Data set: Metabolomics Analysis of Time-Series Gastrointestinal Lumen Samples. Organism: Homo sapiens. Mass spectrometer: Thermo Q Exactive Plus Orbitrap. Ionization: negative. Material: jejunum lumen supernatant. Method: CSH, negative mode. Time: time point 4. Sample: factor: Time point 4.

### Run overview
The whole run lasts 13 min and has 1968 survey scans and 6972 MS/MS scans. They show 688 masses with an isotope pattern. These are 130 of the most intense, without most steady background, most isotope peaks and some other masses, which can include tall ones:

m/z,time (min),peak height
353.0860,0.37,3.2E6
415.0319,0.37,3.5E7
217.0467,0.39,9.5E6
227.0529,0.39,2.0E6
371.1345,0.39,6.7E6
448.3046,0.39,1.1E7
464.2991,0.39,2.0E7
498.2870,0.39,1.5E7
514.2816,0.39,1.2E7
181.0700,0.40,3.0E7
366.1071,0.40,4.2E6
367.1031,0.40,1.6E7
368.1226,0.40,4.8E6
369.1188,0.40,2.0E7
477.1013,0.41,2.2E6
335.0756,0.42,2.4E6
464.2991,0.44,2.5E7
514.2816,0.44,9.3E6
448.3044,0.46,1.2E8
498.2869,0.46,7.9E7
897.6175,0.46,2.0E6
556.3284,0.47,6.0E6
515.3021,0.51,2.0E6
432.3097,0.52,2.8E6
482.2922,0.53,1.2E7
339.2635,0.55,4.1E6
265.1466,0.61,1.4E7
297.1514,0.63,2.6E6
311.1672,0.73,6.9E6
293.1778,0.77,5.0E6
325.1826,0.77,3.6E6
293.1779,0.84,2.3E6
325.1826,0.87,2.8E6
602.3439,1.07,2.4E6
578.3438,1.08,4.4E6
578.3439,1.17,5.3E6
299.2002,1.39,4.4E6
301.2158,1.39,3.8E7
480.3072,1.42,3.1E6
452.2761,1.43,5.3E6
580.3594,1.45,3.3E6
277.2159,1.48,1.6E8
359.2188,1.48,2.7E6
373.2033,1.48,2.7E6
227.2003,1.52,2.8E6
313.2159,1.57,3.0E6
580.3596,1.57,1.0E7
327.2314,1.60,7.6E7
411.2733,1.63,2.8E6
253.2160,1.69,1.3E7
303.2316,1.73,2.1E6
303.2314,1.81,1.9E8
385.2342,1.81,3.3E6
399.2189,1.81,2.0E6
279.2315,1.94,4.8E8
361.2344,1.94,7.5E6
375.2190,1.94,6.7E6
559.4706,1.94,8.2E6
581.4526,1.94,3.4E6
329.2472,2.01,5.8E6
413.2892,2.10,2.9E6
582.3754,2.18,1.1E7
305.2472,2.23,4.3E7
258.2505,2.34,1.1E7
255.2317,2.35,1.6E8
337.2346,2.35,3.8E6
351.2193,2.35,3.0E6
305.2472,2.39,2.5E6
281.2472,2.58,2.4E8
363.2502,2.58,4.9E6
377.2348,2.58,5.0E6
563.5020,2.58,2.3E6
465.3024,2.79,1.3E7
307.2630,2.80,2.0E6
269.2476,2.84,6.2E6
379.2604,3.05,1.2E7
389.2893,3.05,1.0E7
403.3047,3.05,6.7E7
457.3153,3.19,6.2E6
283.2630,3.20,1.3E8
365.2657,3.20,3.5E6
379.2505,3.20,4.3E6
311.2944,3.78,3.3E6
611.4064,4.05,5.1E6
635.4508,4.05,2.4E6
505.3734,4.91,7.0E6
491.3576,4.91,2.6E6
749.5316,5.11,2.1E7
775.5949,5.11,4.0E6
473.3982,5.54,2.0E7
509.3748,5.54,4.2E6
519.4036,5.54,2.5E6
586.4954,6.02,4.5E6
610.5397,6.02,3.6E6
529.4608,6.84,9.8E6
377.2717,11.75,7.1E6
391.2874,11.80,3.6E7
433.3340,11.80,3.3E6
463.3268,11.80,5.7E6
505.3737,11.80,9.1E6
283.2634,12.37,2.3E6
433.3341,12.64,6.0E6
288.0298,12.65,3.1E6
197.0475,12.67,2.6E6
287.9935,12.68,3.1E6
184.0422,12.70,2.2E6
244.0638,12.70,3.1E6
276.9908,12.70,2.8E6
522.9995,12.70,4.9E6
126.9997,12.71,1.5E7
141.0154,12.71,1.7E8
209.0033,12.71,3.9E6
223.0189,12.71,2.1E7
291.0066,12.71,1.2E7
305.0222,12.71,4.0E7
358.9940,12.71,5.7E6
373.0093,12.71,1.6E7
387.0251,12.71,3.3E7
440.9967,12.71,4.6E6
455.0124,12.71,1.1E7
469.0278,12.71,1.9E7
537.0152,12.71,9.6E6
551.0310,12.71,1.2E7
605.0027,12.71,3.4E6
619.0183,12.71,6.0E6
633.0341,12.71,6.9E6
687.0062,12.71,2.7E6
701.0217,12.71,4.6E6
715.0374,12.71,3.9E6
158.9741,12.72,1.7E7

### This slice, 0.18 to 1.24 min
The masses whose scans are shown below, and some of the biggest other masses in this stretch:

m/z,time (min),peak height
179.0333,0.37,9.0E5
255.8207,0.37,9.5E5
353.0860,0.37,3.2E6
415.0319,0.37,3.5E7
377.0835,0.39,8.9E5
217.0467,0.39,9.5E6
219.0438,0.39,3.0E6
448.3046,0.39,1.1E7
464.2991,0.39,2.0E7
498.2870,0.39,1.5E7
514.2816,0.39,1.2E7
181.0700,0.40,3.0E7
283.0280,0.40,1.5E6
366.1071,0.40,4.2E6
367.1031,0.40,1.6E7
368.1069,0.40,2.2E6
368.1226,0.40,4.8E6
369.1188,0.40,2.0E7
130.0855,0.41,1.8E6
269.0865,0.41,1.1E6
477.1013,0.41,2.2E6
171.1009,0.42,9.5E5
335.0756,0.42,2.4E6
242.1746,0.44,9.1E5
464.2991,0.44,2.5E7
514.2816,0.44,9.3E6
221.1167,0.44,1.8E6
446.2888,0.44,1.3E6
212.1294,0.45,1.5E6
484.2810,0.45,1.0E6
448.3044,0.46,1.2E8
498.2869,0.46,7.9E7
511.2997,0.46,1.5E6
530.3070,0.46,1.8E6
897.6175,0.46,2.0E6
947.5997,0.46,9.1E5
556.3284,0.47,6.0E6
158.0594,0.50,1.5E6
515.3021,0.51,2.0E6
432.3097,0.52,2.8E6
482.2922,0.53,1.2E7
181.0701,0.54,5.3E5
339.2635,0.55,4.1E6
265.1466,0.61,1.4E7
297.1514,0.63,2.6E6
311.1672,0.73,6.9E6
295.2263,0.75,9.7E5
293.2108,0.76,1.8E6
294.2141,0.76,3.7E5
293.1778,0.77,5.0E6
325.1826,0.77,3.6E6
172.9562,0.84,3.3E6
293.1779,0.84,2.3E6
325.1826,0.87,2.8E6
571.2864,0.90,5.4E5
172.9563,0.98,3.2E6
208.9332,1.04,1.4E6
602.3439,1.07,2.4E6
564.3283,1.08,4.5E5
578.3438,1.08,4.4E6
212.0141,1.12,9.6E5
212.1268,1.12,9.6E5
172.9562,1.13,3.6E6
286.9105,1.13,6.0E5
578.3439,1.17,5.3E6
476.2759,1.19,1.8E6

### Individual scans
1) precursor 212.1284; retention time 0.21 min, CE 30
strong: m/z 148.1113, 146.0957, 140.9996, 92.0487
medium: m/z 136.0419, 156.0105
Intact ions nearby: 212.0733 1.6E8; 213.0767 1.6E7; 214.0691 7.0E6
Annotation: Precursor loses CH2O2 + H2O to 148.1113. The spectrum may be mixed.

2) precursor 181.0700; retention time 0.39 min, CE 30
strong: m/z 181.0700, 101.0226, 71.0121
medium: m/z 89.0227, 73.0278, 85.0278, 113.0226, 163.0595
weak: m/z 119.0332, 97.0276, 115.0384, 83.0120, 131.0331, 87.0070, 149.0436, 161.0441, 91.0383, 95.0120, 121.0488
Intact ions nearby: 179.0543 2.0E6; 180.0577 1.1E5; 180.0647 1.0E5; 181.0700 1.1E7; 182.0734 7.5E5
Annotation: Tentative composition C6H13O6-. May be an in-source fragment. Some main peaks are unassigned, so the spectrum may be mixed.

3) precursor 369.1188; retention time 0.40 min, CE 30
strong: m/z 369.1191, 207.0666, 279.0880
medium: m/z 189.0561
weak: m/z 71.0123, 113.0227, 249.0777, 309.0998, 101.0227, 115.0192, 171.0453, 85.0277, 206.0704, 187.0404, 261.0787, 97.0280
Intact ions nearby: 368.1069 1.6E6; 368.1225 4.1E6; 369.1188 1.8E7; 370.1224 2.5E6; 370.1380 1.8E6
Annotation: Precursor loses C6H10O5 to 207.0666, C6H12O6 to 189.0561. Ranked ion formulas (unconfirmed): C18H17N4O5- 0.25.

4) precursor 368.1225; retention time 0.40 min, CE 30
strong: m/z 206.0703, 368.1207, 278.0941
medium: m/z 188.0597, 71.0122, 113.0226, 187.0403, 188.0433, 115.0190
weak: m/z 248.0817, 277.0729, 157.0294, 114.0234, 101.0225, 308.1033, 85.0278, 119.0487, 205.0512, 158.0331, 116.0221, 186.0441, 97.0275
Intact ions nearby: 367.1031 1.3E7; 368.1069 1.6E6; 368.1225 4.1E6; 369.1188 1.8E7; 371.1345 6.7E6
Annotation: Precursor loses C6H10O5 to 206.0703, C6H12O6 to 188.0597.

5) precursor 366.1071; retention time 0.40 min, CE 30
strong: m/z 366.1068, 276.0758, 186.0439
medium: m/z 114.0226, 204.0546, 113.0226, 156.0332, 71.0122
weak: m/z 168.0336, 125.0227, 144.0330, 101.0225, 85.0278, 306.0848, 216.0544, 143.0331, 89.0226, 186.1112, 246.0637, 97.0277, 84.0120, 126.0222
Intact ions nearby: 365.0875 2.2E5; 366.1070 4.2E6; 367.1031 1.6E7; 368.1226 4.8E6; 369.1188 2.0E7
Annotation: Precursor loses C6H10O5 to 204.0546, C6H12O6 to 186.0439.

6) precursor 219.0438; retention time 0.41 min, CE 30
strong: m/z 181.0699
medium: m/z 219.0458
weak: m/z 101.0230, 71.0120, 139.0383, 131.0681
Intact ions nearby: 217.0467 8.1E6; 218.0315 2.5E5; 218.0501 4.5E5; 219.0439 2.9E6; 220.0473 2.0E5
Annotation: Tentatively Mannitol, OCC(O)C(O)C(O)C(O)CO or a related isomer (C6H14O6, [M+Cl]-). The selected precursor is its M+2 isotope peak. Estimated probability 0.58.

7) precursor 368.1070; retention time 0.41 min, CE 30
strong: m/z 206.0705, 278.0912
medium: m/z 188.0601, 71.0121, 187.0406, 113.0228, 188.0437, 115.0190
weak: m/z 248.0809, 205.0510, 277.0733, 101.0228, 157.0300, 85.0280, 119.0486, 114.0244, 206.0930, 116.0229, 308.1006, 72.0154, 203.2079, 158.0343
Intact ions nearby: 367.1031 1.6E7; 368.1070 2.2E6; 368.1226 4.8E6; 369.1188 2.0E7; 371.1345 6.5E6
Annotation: Ranked ion formulas (unconfirmed): C19H18N3O3S- 0.11. The spectrum may be mixed.

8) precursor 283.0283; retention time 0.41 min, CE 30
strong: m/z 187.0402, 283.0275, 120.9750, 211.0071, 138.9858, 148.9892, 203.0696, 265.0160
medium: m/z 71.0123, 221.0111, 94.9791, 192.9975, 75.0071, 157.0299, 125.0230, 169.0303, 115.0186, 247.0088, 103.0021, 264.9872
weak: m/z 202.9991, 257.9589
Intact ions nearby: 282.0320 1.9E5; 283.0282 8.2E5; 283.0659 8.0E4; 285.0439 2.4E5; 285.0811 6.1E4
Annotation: The ion is C12H11O6S-. A better scan would help confirm this.

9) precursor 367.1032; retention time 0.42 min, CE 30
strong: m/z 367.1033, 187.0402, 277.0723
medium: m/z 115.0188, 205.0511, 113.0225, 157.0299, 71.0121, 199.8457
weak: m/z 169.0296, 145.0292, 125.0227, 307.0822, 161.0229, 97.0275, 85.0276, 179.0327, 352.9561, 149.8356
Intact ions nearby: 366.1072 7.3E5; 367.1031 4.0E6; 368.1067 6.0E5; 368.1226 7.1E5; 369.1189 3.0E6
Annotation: The ion is C17H19O9-. A better scan would help confirm this.

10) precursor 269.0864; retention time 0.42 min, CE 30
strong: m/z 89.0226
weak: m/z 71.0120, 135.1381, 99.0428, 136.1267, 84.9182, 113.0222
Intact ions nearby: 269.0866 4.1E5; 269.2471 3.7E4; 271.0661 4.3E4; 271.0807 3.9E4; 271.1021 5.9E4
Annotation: Precursor loses C6H12O6 to 89.0226. Ranked ion formulas (unconfirmed): C10H13N4O5- 0.09.

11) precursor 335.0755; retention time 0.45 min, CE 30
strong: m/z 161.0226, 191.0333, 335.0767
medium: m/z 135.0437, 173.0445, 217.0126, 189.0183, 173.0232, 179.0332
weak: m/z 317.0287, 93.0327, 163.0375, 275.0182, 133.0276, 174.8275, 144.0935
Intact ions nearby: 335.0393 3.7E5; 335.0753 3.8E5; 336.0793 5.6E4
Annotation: Tentative composition C16H15O8-. Estimated probability 0.87.
Peaks:
  135.0437 C8H7O2-
  161.0226 C9H5O3-
  173.0445 C7H9O5-
  179.0332 C9H7O4-
  191.0333 C10H7O4-
  275.0182 C13H7O7- (C3H8O lost)
  335.0767 C16H15O8- (precursor)

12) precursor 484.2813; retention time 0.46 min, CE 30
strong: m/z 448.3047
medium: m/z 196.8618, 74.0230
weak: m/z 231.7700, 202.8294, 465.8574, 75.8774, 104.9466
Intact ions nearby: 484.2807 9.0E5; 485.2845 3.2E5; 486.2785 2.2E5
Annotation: Likely Glycoursodeoxycholic acid, CC(CCC(=O)NCC(=O)O)C1CCC2C3C(O)CC4CC(O)CCC4(C)C3CCC12C or a close isomer (C26H43NO5, [M+Cl]-). A better scan would help confirm this. Estimated probability 0.71.
Chance of each structure for C26H43NO5 [M+Cl]-:
  Glycoursodeoxycholic acid, CC(CCC(=O)NCC(=O)O)C1CCC2C3C(O)CC4CC(O)CCC4(C)C3CCC12C 0.19
  Glycohyodeoxycholic acid, CC(CCC(=O)NCC(=O)O)C1CCC2C3CC(O)C4CC(O)CCC4(C)C3CCC12C 0.07
  glycodeoxycholic acid, CC(CCC(=O)NCC(=O)O)C1CCC2C3CCC4CC(O)CCC4(C)C3CC(O)C12C 0.07
  something else 0.67
Peaks:
  448.3047 C26H42NO5- (HCl lost)

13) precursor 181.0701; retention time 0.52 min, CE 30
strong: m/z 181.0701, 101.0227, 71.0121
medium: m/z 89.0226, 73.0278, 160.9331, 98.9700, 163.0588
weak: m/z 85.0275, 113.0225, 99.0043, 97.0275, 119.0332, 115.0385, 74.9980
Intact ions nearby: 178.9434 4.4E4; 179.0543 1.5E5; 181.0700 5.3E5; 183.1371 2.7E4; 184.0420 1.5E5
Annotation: Formula C6H14O6, ion [M-H]-. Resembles Mannitol (C(O)(CO)C(O)C(O)C(O)CO) but not peak for peak; possibly an isomer. Belongs to Organooxygen compounds.
Peaks:
  101.0227 C4H5O3-
  119.0332 C4H7O4- (C2H6O2 lost)
  181.0701 C6H13O6- (precursor)

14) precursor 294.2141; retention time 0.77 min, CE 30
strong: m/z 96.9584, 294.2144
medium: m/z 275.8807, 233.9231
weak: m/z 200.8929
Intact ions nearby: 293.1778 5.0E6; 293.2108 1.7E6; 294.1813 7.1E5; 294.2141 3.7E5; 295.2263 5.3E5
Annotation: The ion is C18H29O3-. The selected precursor is its M+1 isotope peak. The spectrum may be mixed.

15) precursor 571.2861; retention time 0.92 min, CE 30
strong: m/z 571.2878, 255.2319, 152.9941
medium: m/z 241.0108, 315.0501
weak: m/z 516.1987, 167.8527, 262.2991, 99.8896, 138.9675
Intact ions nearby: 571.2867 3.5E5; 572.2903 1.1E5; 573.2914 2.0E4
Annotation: [M-H]- of LPI 16:0, C25H49O12P (rule-based lipid annotation).
Peaks:
  152.9941 C3H6O5P-
  241.0108 C6H10O8P-
  255.2319 C16H31O2-
  571.2878 C25H48O12P- (precursor)

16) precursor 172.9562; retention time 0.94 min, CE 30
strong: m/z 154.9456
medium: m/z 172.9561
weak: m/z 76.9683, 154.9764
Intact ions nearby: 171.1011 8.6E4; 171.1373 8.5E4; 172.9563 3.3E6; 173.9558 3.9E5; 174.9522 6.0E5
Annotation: The ion is C7H3Cl2O-. May be an in-source fragment. Estimated probability 0.92.

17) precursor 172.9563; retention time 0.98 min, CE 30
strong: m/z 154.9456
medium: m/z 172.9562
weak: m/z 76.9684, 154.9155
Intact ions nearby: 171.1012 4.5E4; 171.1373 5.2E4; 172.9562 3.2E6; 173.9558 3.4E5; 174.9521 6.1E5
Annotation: The ion is C7H3Cl2O-. May be an in-source fragment. Estimated probability 0.92.

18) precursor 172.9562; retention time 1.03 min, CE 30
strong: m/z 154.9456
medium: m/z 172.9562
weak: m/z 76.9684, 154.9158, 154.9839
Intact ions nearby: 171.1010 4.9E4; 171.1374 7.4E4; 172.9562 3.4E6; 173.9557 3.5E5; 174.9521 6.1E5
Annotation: The ion is C7H3Cl2O-. May be an in-source fragment. Estimated probability 0.97.

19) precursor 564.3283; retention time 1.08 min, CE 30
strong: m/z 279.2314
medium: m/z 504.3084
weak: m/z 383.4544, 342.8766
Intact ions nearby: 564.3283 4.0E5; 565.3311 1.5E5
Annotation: Likely the lipid LPC 18:2 (C26H50NO7P, [M+HCOO]-). Estimated probability 0.82.
Peaks:
  279.2314 C18H31O2-
  504.3084 C25H47NO7P- (C2H4O2 lost)

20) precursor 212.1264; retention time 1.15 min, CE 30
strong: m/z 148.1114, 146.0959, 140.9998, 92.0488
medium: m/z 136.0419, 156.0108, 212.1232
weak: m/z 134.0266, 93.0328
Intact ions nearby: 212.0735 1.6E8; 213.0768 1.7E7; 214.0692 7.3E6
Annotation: Precursor loses CH2O2 + H2O to 148.1114. The spectrum may be mixed.

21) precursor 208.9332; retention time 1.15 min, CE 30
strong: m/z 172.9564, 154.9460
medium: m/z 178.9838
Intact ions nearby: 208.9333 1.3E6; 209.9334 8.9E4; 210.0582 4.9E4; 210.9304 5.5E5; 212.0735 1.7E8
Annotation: C7H4Cl3O-; most likely C7H5Cl3O as [M-H]-. No structure assigned. A better scan would help confirm this. Estimated probability 0.79.
Peaks:
  172.9564 C7H3Cl2O- (HCl lost)

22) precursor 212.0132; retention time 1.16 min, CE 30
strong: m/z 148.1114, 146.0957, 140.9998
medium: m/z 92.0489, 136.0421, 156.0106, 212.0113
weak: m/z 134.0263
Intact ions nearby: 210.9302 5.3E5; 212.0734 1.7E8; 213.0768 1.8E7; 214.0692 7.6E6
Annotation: Unassigned. The spectrum may be mixed.

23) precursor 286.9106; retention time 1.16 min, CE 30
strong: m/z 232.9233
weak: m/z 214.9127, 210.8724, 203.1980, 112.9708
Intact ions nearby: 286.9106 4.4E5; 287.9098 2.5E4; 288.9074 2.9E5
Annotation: Reads as inorganic or metal-containing ion. A better scan would help confirm this. Estimated probability 0.78.

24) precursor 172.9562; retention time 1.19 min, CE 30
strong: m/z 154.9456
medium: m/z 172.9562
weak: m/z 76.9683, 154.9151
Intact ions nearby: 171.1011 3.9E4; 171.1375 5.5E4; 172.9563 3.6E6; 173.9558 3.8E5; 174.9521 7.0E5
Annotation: Tentative composition C7H3Cl2O-. May be an in-source fragment. Estimated probability 0.83.

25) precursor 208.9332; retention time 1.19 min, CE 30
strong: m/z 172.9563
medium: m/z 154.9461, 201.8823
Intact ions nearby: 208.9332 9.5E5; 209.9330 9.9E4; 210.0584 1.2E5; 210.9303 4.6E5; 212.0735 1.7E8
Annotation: Tentative composition C7H4Cl3O-. A better scan would help confirm this. Estimated probability 0.80.
Peaks:
  172.9563 C7H3Cl2O- (HCl lost)

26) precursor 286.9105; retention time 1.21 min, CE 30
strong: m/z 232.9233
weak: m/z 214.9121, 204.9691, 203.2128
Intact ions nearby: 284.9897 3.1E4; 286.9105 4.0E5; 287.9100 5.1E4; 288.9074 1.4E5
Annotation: Reads as metal adduct ion. Estimated probability 0.62.

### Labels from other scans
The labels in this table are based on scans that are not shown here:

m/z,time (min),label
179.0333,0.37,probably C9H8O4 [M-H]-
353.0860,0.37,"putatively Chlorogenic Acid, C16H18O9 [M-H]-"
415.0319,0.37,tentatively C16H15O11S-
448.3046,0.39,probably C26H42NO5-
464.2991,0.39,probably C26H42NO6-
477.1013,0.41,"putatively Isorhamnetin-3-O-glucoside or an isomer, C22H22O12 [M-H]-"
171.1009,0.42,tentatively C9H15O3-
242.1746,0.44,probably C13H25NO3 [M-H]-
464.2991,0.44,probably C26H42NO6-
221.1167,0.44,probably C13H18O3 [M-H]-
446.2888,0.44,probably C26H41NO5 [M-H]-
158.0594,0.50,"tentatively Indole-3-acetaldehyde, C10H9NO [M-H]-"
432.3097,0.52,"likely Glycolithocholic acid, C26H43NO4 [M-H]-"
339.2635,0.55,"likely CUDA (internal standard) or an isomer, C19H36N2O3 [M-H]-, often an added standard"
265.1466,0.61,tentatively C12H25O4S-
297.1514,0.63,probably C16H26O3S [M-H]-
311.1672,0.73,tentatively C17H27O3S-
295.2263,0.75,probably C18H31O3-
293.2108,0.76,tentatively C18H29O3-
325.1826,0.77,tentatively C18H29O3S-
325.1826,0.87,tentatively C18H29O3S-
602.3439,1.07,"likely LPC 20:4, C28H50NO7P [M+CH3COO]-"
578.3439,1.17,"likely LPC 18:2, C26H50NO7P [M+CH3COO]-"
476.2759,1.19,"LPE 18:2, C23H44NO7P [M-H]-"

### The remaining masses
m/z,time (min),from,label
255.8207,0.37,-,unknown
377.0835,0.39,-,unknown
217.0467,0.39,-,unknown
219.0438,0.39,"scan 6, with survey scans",probably an isotope peak of 217.0467
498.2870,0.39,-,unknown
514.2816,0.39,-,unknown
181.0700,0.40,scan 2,tentatively C6H13O6- (the spectrum may be mixed)
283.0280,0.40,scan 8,probably C12H11O6S-
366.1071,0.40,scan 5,unknown
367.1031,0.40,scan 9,probably C17H19O9-
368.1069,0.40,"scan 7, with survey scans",probably an isotope peak of 367.1031
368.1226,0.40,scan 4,unknown
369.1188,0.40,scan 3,unknown
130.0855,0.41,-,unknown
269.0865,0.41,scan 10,unknown
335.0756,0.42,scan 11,tentatively C16H15O8-
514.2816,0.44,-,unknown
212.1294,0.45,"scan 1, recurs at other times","unknown (perhaps background, or a peak's tail)"
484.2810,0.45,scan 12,"likely Glycoursodeoxycholic acid or an isomer, C26H43NO5 [M+Cl]-"
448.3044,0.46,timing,probably [M-H]- of the molecule that gives 484.2810 (likely Glycoursodeoxycholic acid or an isomer)
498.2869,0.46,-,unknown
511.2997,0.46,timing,probably [M+NO3]- of the molecule that gives 484.2810 (likely Glycoursodeoxycholic acid or an isomer)
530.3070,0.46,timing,probably [M-H+CH3COONa]- of the molecule that gives 484.2810 (likely Glycoursodeoxycholic acid or an isomer)
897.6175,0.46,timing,probably [2M-H]- of the molecule that gives 484.2810 (likely Glycoursodeoxycholic acid or an isomer)
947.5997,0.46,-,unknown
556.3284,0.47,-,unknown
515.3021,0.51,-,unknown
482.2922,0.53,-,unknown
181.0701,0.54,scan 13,"tentatively Mannitol or an isomer, C6H14O6 [M-H]-"
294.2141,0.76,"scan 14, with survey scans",probably an isotope peak of 293.2108
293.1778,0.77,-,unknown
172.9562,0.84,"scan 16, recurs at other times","probably C7H3Cl2O- (perhaps background, or a peak's tail)"
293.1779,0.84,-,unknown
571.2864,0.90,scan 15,"LPI 16:0, C25H49O12P [M-H]-"
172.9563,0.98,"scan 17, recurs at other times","probably C7H3Cl2O- (perhaps background, or a peak's tail)"
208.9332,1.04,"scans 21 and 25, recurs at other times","probably C7H5Cl3O [M-H]- (perhaps background, or a peak's tail)"
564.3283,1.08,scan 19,"likely LPC 18:2, C26H50NO7P [M+HCOO]-"
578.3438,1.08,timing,probably [M+CH3COO]- of the molecule that gives 564.3283 (likely LPC 18:2)
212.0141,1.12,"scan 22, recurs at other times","unknown (perhaps background, or a peak's tail)"
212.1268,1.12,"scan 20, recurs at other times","unknown (perhaps background, or a peak's tail)"
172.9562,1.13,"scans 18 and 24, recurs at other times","probably C7H3Cl2O- (perhaps background, or a peak's tail)"
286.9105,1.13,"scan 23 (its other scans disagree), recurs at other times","probably an inorganic or metal-containing ion (perhaps background, or a peak's tail)"

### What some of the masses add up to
- At 0.45 min, 5 masses probably come from one molecule, likely Glycoursodeoxycholic acid or an isomer (C26H43NO5): 484.2810 [M+Cl]-, 448.3044 [M-H]-, 511.2997 [M+NO3]-, 530.3070 [M-H+CH3COONa]- and 897.6175 [2M-H]-.
- At 1.08 min, 2 masses probably come from one molecule, likely LPC 18:2 (C26H50NO7P): 564.3283 [M+HCOO]- and 578.3438 [M+CH3COO]-.